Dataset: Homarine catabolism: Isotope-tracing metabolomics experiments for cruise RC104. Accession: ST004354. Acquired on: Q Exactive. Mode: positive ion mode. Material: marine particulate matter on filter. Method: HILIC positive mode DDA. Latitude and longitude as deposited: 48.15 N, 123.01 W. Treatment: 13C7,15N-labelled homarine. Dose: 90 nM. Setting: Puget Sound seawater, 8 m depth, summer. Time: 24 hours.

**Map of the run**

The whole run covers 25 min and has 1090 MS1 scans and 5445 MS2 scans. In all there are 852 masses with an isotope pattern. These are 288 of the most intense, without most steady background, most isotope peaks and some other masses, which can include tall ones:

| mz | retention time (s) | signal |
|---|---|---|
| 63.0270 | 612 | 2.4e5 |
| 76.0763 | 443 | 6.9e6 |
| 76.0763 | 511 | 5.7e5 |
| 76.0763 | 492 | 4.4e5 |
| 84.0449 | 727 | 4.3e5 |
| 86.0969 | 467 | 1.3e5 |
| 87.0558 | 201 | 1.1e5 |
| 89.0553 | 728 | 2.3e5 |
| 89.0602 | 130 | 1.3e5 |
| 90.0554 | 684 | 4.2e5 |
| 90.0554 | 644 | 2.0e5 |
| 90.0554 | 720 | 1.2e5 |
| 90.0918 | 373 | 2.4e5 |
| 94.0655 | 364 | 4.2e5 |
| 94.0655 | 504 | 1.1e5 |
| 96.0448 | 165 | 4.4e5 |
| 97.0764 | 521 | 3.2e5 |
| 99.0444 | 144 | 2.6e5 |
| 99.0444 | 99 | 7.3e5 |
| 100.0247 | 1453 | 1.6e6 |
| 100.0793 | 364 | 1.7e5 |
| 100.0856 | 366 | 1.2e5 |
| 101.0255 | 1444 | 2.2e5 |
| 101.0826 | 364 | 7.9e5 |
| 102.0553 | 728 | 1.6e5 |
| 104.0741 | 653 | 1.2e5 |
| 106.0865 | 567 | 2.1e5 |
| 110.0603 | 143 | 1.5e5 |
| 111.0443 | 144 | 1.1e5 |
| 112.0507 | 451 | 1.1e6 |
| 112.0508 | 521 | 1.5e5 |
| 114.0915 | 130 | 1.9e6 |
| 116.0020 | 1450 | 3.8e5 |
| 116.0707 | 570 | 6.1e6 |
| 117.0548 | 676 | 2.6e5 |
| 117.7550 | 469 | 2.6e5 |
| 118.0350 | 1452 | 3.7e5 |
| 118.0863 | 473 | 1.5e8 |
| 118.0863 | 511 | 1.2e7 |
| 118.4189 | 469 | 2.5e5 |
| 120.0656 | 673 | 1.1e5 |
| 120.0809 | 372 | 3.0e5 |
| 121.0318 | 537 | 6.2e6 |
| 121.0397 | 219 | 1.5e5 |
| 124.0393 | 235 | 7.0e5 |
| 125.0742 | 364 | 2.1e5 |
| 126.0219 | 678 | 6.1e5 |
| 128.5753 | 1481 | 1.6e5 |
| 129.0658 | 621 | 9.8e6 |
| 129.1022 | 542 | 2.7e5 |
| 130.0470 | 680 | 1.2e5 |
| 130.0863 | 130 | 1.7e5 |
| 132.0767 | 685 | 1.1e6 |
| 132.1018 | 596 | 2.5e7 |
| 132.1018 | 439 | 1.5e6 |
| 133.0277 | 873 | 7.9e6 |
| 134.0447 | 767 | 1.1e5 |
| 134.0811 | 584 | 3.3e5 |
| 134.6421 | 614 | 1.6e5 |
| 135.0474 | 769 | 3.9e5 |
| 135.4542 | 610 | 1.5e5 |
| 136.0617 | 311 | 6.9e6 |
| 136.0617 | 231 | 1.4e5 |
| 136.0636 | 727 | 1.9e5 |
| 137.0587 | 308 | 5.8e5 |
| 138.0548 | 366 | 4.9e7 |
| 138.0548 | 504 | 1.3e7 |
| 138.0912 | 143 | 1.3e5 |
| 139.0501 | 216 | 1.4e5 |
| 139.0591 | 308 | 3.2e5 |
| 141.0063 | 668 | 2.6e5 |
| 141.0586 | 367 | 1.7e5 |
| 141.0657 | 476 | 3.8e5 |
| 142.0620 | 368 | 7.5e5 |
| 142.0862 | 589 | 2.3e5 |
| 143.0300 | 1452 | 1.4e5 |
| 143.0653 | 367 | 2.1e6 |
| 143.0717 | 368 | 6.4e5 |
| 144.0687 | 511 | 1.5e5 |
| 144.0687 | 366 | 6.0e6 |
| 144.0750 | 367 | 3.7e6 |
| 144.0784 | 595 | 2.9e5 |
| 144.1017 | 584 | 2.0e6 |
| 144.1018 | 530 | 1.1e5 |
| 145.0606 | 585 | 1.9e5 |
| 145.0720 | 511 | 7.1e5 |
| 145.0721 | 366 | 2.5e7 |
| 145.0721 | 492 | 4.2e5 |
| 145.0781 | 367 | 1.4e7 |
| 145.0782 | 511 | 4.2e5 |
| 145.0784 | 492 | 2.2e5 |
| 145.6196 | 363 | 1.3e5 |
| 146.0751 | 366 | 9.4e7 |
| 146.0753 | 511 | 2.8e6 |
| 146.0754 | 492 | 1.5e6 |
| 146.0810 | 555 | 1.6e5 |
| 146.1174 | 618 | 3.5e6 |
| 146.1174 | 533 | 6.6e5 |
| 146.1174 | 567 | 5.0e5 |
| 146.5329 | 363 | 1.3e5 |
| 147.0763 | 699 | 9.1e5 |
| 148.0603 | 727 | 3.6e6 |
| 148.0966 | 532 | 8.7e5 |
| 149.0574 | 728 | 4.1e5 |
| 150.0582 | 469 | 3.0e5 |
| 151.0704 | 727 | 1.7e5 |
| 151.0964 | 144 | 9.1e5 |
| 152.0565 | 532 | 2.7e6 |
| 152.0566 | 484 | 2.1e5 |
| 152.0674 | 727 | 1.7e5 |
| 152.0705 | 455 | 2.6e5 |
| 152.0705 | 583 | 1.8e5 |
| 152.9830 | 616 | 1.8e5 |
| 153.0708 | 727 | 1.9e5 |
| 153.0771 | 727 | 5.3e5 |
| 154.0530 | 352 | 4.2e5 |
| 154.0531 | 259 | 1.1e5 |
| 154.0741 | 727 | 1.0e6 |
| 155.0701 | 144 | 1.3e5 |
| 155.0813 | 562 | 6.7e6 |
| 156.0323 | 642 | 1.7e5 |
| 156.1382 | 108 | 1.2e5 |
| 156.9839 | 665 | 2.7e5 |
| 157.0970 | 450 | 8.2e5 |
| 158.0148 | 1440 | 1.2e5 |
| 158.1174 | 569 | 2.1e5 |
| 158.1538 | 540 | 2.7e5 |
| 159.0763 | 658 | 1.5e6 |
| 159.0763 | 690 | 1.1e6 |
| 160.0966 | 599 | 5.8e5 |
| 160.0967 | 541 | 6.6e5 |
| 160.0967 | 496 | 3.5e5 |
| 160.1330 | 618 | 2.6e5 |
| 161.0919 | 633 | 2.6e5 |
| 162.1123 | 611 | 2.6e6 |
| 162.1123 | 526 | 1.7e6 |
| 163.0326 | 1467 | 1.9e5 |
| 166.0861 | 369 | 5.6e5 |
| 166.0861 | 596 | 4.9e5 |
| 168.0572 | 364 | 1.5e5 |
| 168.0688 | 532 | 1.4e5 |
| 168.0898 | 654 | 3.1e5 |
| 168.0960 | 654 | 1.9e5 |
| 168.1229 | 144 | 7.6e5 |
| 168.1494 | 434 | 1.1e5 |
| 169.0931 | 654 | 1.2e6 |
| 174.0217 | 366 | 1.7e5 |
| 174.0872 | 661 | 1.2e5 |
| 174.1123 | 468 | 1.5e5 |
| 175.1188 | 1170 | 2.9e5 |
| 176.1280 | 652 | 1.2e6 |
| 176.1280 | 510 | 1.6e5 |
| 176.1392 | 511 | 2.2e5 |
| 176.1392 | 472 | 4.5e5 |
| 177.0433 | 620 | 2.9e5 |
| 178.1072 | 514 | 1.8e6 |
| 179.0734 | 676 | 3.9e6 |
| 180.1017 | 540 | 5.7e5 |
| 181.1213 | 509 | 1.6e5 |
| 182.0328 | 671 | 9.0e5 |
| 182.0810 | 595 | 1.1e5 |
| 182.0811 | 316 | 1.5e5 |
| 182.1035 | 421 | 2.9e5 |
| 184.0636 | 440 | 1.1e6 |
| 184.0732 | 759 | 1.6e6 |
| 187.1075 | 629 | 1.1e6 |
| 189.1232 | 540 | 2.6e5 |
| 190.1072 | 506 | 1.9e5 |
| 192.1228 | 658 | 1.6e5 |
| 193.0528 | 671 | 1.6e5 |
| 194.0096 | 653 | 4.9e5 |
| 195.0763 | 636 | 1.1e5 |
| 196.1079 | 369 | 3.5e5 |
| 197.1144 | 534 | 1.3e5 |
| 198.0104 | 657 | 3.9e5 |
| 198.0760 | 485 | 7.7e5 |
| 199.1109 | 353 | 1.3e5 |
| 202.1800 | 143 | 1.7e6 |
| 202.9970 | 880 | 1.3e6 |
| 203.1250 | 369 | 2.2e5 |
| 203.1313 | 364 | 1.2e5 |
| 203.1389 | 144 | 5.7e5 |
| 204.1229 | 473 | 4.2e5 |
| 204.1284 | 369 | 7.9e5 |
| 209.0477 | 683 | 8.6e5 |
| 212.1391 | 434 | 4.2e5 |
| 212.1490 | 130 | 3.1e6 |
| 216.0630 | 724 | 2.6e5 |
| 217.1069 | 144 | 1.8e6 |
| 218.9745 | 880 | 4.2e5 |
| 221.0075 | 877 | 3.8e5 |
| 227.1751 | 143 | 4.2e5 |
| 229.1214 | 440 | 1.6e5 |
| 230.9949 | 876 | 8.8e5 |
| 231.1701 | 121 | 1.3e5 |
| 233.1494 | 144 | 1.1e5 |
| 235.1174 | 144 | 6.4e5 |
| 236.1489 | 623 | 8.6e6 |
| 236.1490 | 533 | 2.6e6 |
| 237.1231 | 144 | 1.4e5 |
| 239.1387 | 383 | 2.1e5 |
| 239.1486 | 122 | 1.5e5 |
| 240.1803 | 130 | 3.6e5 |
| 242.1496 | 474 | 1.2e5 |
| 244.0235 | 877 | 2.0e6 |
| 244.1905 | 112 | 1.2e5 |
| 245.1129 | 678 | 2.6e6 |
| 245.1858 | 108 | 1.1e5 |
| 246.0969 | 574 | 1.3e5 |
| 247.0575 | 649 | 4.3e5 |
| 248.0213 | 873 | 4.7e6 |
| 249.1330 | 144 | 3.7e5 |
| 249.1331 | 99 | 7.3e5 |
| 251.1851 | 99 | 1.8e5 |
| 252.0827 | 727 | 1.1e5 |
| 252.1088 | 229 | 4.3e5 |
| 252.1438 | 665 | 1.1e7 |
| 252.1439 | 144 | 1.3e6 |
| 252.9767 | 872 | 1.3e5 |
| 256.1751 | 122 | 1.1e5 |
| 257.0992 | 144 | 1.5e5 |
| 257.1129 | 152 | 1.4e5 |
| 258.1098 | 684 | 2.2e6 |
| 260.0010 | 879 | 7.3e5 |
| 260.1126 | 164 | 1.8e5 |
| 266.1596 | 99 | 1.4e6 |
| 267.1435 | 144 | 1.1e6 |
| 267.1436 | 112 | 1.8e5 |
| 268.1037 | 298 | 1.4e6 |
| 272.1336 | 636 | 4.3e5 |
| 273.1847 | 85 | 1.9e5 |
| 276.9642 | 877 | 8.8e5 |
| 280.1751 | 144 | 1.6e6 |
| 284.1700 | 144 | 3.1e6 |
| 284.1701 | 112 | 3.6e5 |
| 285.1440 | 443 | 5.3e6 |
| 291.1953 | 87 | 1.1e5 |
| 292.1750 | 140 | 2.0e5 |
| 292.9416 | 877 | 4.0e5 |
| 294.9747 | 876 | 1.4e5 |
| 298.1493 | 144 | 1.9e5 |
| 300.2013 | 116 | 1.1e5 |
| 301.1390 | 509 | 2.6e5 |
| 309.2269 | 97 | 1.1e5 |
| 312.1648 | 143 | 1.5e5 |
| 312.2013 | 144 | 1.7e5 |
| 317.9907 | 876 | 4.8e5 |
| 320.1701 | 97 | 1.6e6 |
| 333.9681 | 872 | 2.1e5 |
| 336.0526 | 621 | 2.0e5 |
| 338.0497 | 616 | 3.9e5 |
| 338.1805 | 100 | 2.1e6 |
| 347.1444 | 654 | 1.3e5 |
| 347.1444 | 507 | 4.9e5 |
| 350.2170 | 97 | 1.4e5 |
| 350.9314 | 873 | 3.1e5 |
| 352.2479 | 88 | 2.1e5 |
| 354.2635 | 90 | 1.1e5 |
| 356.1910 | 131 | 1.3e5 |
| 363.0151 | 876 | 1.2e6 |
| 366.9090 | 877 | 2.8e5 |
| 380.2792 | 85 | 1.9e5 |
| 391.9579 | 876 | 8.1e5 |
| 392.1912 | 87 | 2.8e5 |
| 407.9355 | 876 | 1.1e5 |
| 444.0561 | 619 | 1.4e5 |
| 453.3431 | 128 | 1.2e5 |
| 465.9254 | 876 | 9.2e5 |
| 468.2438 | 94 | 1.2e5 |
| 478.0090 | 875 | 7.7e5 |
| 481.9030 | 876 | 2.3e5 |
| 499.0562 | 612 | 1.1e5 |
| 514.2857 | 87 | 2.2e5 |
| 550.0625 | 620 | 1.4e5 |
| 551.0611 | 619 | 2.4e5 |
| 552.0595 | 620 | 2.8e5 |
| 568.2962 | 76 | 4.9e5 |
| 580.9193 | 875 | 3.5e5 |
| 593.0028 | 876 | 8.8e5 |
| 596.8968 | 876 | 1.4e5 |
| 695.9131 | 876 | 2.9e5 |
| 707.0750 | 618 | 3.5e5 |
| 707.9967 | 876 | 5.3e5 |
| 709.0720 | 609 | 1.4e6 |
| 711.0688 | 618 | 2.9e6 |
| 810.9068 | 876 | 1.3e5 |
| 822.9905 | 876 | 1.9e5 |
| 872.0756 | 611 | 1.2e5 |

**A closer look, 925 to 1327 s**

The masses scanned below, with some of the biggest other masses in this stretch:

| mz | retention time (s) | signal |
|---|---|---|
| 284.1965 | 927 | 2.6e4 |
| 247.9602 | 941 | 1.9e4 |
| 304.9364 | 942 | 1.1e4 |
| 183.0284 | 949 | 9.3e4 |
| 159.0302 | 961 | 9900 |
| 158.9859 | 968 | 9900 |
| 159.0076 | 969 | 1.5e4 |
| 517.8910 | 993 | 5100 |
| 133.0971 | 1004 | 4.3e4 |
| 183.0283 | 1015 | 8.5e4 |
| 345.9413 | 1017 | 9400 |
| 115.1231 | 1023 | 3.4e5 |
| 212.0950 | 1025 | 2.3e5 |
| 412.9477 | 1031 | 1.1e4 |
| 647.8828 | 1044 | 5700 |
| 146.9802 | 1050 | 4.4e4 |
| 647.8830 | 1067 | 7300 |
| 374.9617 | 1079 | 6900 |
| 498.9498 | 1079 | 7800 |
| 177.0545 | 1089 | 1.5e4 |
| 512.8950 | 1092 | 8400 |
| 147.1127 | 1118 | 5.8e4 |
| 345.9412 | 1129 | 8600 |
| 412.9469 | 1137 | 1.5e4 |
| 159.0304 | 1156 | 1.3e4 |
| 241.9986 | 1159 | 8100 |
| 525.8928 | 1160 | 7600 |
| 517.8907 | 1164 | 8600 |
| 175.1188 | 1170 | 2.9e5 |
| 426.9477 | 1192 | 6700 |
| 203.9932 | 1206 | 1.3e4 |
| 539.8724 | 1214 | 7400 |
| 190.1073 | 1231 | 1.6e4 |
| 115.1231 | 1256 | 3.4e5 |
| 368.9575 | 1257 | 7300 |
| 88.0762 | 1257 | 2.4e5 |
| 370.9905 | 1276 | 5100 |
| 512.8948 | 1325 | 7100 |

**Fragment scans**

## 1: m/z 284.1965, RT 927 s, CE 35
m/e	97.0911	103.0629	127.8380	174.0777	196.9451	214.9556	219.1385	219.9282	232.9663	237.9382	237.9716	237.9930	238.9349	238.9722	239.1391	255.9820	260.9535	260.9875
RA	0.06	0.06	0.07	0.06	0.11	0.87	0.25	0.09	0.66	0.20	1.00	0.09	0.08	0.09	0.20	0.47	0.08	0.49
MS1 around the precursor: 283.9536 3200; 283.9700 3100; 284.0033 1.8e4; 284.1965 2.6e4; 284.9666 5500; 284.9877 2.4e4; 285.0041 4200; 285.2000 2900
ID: Likely inorganic or metal-containing ion. Estimated probability 0.80.

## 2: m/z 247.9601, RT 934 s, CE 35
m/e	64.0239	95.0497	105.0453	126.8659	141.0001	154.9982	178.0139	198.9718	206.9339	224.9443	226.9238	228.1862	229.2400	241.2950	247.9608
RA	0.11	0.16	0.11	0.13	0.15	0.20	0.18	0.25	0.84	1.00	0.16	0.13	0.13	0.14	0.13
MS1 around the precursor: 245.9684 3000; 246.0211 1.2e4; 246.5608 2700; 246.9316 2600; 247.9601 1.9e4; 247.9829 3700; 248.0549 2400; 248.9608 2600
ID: Likely inorganic or metal-containing ion. A better scan would help confirm this. Estimated probability 0.78.

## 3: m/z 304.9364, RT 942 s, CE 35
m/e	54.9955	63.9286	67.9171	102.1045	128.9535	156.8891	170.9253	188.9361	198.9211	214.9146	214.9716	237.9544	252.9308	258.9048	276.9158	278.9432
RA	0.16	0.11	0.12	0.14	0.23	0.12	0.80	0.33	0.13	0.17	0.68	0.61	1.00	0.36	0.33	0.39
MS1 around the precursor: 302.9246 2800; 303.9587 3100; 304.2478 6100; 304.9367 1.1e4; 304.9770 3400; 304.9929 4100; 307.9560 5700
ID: Likely inorganic or metal-containing ion. Estimated probability 0.80.

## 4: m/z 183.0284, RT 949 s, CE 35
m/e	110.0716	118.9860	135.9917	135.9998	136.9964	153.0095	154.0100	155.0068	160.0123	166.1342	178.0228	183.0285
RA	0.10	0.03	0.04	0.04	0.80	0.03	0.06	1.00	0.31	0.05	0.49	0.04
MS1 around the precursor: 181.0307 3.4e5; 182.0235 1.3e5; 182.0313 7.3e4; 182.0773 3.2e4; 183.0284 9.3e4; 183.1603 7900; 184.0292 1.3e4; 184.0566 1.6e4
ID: No formula scored well. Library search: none.

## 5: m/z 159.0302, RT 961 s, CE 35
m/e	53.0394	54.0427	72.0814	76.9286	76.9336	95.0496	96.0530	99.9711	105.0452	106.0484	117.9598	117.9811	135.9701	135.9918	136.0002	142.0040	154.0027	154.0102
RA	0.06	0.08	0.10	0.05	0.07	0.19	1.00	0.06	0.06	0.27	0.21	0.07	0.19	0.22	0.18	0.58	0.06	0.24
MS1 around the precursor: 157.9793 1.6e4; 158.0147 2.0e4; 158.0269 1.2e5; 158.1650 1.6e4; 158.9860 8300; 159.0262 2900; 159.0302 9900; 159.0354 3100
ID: Ion formula C6H8NO2S+; adduct and structure open. What was isolated is the M+1 isotope of that ion. The spectrum may be mixed.

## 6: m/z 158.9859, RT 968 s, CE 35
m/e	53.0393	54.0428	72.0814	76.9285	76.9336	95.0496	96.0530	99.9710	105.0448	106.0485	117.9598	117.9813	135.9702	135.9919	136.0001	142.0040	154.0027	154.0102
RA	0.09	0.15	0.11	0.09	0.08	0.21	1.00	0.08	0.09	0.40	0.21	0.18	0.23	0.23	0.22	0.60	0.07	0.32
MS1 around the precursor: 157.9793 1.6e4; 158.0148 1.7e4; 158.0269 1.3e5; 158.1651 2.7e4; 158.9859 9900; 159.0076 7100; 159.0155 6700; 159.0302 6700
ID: No formula scored well. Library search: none. The spectrum may be mixed.

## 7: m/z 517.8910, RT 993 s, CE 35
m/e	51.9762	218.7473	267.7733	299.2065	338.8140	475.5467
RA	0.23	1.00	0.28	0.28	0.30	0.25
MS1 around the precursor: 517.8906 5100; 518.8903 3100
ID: Likely inorganic or metal-containing ion. Estimated probability 0.65.

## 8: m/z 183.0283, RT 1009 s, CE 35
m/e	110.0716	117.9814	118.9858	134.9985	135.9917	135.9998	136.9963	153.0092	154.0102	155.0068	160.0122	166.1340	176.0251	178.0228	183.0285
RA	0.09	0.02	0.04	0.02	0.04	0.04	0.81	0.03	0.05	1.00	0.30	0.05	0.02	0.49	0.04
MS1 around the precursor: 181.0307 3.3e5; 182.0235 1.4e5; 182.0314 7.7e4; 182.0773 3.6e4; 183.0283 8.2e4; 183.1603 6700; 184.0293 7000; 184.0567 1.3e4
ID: No formula scored well. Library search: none.

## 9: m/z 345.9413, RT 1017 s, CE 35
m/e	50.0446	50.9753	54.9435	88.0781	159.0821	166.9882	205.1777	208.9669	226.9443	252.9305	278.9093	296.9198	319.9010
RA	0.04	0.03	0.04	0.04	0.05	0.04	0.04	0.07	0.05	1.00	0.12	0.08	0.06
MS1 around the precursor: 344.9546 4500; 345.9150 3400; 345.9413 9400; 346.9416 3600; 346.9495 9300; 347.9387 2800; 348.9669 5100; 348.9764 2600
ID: Likely inorganic or metal-containing ion. Estimated probability 0.80.

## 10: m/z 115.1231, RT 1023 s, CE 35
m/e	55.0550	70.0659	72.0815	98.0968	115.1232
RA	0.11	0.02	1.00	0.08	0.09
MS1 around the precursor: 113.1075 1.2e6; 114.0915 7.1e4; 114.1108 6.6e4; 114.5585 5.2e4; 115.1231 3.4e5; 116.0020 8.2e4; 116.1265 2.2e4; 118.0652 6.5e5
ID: Likely formula C6H14N2 ([M+H]+, ion C6H15N2+). Estimated probability 0.74.
Chance of each structure for C6H14N2 [M+H]+: 2,4,5-trimethylimidazolidine, CC1NC(C)C(C)N1, p=5% | 2-methyl-1,3-diazepane, CC1NCCCCN1, p=4% | N'-ethenylbutane-1,4-diamine, C=CNCCCCN, p=4% | 2-(aziridin-1-yl)-2-methylpropan-1-amine, CC(C)(CN)N1CC1, p=3% | not listed, p=84%
Peaks: 55.0550 C4H7+ (loss of C2H8N2) | 72.0815 C4H10N+ (loss of C2H5N) | 98.0968 C6H12N+ (loss of NH3) | 115.1232 C6H15N2+ precursor

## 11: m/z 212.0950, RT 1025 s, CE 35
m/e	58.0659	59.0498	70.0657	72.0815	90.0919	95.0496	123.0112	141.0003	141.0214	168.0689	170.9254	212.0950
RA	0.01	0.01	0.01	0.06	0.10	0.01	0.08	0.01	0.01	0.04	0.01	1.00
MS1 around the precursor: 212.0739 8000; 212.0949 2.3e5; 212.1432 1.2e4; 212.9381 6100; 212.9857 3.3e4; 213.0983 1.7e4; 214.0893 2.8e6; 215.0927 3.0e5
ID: Ion formula C7H18NO4S+; adduct and structure open. Estimated probability 1.00.
Peaks: 58.0659 C3H8N+ (loss of C4H10O4S) | 59.0498 C3H7O+ (loss of C4H11NO3S) | 70.0657 C4H8N+ | 72.0815 C4H10N+ (loss of C3H8O4S) | 90.0919 C4H12NO+ (loss of C3H6O3S) | 95.0496 C6H7O+ | 123.0112 C3H7O3S+ (loss of C4H11NO) | 141.0214 C3H9O4S+ (loss of C4H9N) | 168.0689 C5H14NO3S+ (loss of C2H4O) | 212.0950 C7H18NO4S+ precursor

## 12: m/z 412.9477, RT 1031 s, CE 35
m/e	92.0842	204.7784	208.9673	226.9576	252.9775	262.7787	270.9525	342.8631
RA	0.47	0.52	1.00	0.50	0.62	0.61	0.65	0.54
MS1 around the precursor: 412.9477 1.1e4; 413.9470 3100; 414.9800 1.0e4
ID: Likely inorganic or metal-containing ion. Estimated probability 0.65.

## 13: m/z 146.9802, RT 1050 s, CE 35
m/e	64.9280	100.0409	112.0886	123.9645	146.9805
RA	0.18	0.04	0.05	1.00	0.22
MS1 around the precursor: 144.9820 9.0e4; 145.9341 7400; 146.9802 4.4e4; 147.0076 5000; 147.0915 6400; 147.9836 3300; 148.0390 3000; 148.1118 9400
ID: Likely inorganic or metal-containing ion. Estimated probability 0.65.

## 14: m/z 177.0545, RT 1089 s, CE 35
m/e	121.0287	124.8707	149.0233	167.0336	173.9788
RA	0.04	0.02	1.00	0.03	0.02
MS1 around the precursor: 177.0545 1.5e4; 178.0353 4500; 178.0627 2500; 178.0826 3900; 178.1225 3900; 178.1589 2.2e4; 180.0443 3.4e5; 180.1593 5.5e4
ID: [M+H-H2O]+ of C10H10O4; probably Monoethyl phthalate, CCOC(=O)c1ccccc1C(=O)O or a near isomer. Estimated probability 0.77.
Chance of each structure for C10H10O4 [M+H-H2O]+: Monoethyl phthalate, CCOC(=O)c1ccccc1C(=O)O, p=32% | not listed, p=68%
Peaks: 149.0233 C8H5O3+ (loss of C2H4)

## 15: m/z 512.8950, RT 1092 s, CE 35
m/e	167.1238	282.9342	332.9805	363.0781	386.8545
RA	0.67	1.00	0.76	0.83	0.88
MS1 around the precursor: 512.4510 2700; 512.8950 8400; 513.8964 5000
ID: Likely inorganic or metal-containing ion. Estimated probability 0.65.

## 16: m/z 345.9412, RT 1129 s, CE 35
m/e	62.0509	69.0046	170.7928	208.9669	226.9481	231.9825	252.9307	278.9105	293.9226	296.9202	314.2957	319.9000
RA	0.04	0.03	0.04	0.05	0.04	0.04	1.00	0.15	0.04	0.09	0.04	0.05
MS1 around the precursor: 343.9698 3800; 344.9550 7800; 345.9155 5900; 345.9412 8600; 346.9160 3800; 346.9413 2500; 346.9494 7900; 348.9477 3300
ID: Likely inorganic or metal-containing ion. Estimated probability 0.80.

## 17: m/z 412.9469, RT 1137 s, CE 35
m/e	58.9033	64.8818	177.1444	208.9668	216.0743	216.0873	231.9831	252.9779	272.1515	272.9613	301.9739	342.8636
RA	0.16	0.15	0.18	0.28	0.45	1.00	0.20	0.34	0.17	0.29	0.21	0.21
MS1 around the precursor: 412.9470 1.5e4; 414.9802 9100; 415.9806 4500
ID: Likely inorganic or metal-containing ion. Estimated probability 0.65.

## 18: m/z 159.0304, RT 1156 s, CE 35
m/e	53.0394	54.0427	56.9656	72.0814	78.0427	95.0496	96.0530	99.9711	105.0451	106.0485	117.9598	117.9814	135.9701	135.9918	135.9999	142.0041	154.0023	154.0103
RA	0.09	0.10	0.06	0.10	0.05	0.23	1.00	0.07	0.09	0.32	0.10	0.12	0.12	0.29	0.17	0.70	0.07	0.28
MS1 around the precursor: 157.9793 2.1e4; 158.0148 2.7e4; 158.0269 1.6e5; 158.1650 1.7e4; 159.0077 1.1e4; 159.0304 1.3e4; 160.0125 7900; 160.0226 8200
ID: Ion formula C6H8NO2S+; adduct and structure open. What was isolated is the M+1 isotope of that ion. The spectrum may be mixed.

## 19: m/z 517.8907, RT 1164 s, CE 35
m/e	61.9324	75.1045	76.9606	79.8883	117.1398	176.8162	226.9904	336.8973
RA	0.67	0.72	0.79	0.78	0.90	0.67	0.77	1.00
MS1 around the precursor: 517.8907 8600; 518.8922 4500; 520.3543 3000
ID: Likely inorganic or metal-containing ion. Estimated probability 0.65.

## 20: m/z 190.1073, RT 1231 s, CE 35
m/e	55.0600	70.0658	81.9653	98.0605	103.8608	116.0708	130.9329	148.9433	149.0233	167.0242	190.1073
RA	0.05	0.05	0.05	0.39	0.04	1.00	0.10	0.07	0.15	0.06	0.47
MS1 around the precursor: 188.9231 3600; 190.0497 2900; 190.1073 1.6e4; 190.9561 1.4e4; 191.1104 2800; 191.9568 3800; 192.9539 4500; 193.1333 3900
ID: Tentative composition C8H16NO4+. This spectrum alone may not be enough to confirm it. Estimated probability 0.84.
Peaks: 70.0658 C4H8N+ (loss of C4H8O4) | 98.0605 C5H8NO+ (loss of C3H8O3) | 116.0708 C5H10NO2+ (loss of C3H6O2) | 190.1073 C8H16NO4+ precursor

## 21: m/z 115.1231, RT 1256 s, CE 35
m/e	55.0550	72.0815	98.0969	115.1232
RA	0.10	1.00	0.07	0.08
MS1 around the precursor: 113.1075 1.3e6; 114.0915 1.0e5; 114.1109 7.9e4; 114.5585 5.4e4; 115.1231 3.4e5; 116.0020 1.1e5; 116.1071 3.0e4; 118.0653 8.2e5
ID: Likely formula C6H14N2 ([M+H]+, ion C6H15N2+). Estimated probability 0.74.
Chance of each structure for C6H14N2 [M+H]+: 2,4,5-trimethylimidazolidine, CC1NC(C)C(C)N1, p=5% | 2-methyl-1,3-diazepane, CC1NCCCCN1, p=4% | N'-ethenylbutane-1,4-diamine, C=CNCCCCN, p=4% | 2-(aziridin-1-yl)-2-methylpropan-1-amine, CC(C)(CN)N1CC1, p=3% | not listed, p=84%
Peaks: 55.0550 C4H7+ (loss of C2H8N2) | 72.0815 C4H10N+ (loss of C2H5N) | 98.0969 C6H12N+ (loss of NH3) | 115.1232 C6H15N2+ precursor

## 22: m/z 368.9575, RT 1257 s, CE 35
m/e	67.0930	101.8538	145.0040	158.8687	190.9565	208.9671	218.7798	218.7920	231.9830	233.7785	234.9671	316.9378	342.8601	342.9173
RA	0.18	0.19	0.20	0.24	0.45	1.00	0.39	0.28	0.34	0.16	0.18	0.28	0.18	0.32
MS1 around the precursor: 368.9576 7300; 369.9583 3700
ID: Likely inorganic or metal-containing ion. Estimated probability 0.65.

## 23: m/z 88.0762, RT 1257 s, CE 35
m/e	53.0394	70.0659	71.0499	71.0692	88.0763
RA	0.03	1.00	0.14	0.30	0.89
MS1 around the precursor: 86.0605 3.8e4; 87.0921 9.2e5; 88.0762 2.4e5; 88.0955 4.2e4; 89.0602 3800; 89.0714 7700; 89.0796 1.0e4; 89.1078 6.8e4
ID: Likely formula C4H9NO ([M+H]+, ion C4H10NO+). Estimated probability 0.83.
Chance of each structure for C4H9NO [M+H]+: 3-aminobut-3-en-2-ol, C=C(N)C(C)O, p=6% | 1-aminobut-3-en-1-ol, C=CCC(N)O, p=4% | 2-methylazetidin-2-ol, CC1(O)CCN1, p=4% | not listed, p=86%
Peaks: 70.0659 C4H8N+ (loss of H2O) | 71.0499 C4H7O+ (loss of NH3) | 88.0763 C4H10NO+ precursor

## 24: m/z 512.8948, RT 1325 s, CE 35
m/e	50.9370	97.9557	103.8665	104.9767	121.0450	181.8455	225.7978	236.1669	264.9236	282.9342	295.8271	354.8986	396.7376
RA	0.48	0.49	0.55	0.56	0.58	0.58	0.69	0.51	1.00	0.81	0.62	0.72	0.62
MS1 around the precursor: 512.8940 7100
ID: Likely inorganic or metal-containing ion. Estimated probability 0.65.

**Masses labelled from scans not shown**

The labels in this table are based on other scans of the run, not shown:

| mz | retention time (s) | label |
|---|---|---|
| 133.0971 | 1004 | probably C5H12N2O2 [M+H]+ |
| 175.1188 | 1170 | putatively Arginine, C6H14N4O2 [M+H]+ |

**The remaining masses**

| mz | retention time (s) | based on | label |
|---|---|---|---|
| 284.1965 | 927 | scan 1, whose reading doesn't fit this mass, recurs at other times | unlabelled (perhaps background, or a peak's tail) |
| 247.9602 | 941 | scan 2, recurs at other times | probably an inorganic or metal-containing ion (perhaps background, or a peak's tail) |
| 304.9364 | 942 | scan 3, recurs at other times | probably an inorganic or metal-containing ion (perhaps background, or a peak's tail) |
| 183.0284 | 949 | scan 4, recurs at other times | unlabelled (perhaps background, or a peak's tail) |
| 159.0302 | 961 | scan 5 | perhaps an isotope peak of C6H8NO2S+ |
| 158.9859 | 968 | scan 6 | unlabelled |
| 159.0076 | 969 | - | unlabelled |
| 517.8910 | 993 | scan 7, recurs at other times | probably an inorganic or metal-containing ion (perhaps background, or a peak's tail) |
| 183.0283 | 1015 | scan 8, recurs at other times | unlabelled (perhaps background, or a peak's tail) |
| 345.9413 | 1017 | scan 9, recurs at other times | probably an inorganic or metal-containing ion (perhaps background, or a peak's tail) |
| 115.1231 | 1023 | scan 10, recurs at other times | probably C6H14N2 [M+H]+ (perhaps background, or a peak's tail) |
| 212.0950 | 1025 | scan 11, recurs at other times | C7H18NO4S+ (perhaps background, or a peak's tail) |
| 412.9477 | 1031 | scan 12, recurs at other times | probably an inorganic or metal-containing ion (perhaps background, or a peak's tail) |
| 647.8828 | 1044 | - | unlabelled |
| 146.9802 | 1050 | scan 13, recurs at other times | probably an inorganic or metal-containing ion (perhaps background, or a peak's tail) |
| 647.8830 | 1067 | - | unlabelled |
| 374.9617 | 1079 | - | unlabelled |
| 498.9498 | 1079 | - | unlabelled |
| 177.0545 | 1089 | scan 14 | likely Monoethyl phthalate or an isomer, C10H10O4 [M+H-H2O]+, usually a lab contaminant |
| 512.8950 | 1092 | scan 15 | probably an inorganic or metal-containing ion |
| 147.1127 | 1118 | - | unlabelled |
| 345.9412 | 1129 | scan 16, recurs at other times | probably an inorganic or metal-containing ion (perhaps background, or a peak's tail) |
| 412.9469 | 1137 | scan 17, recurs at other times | probably an inorganic or metal-containing ion (perhaps background, or a peak's tail) |
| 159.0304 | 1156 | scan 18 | perhaps an isotope peak of C6H8NO2S+ |
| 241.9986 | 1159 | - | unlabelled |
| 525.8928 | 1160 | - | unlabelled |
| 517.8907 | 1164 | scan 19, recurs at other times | probably an inorganic or metal-containing ion (perhaps background, or a peak's tail) |
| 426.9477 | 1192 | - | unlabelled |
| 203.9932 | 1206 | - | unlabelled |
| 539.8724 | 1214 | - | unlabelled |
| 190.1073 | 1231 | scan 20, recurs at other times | tentatively C8H16NO4+ (perhaps background, or a peak's tail) |
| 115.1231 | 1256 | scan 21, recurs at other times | probably C6H14N2 [M+H]+ (perhaps background, or a peak's tail) |
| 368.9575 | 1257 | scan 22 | probably an inorganic or metal-containing ion |
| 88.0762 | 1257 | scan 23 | probably C4H9NO [M+H]+ |
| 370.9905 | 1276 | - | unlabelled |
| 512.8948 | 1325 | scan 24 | probably an inorganic or metal-containing ion |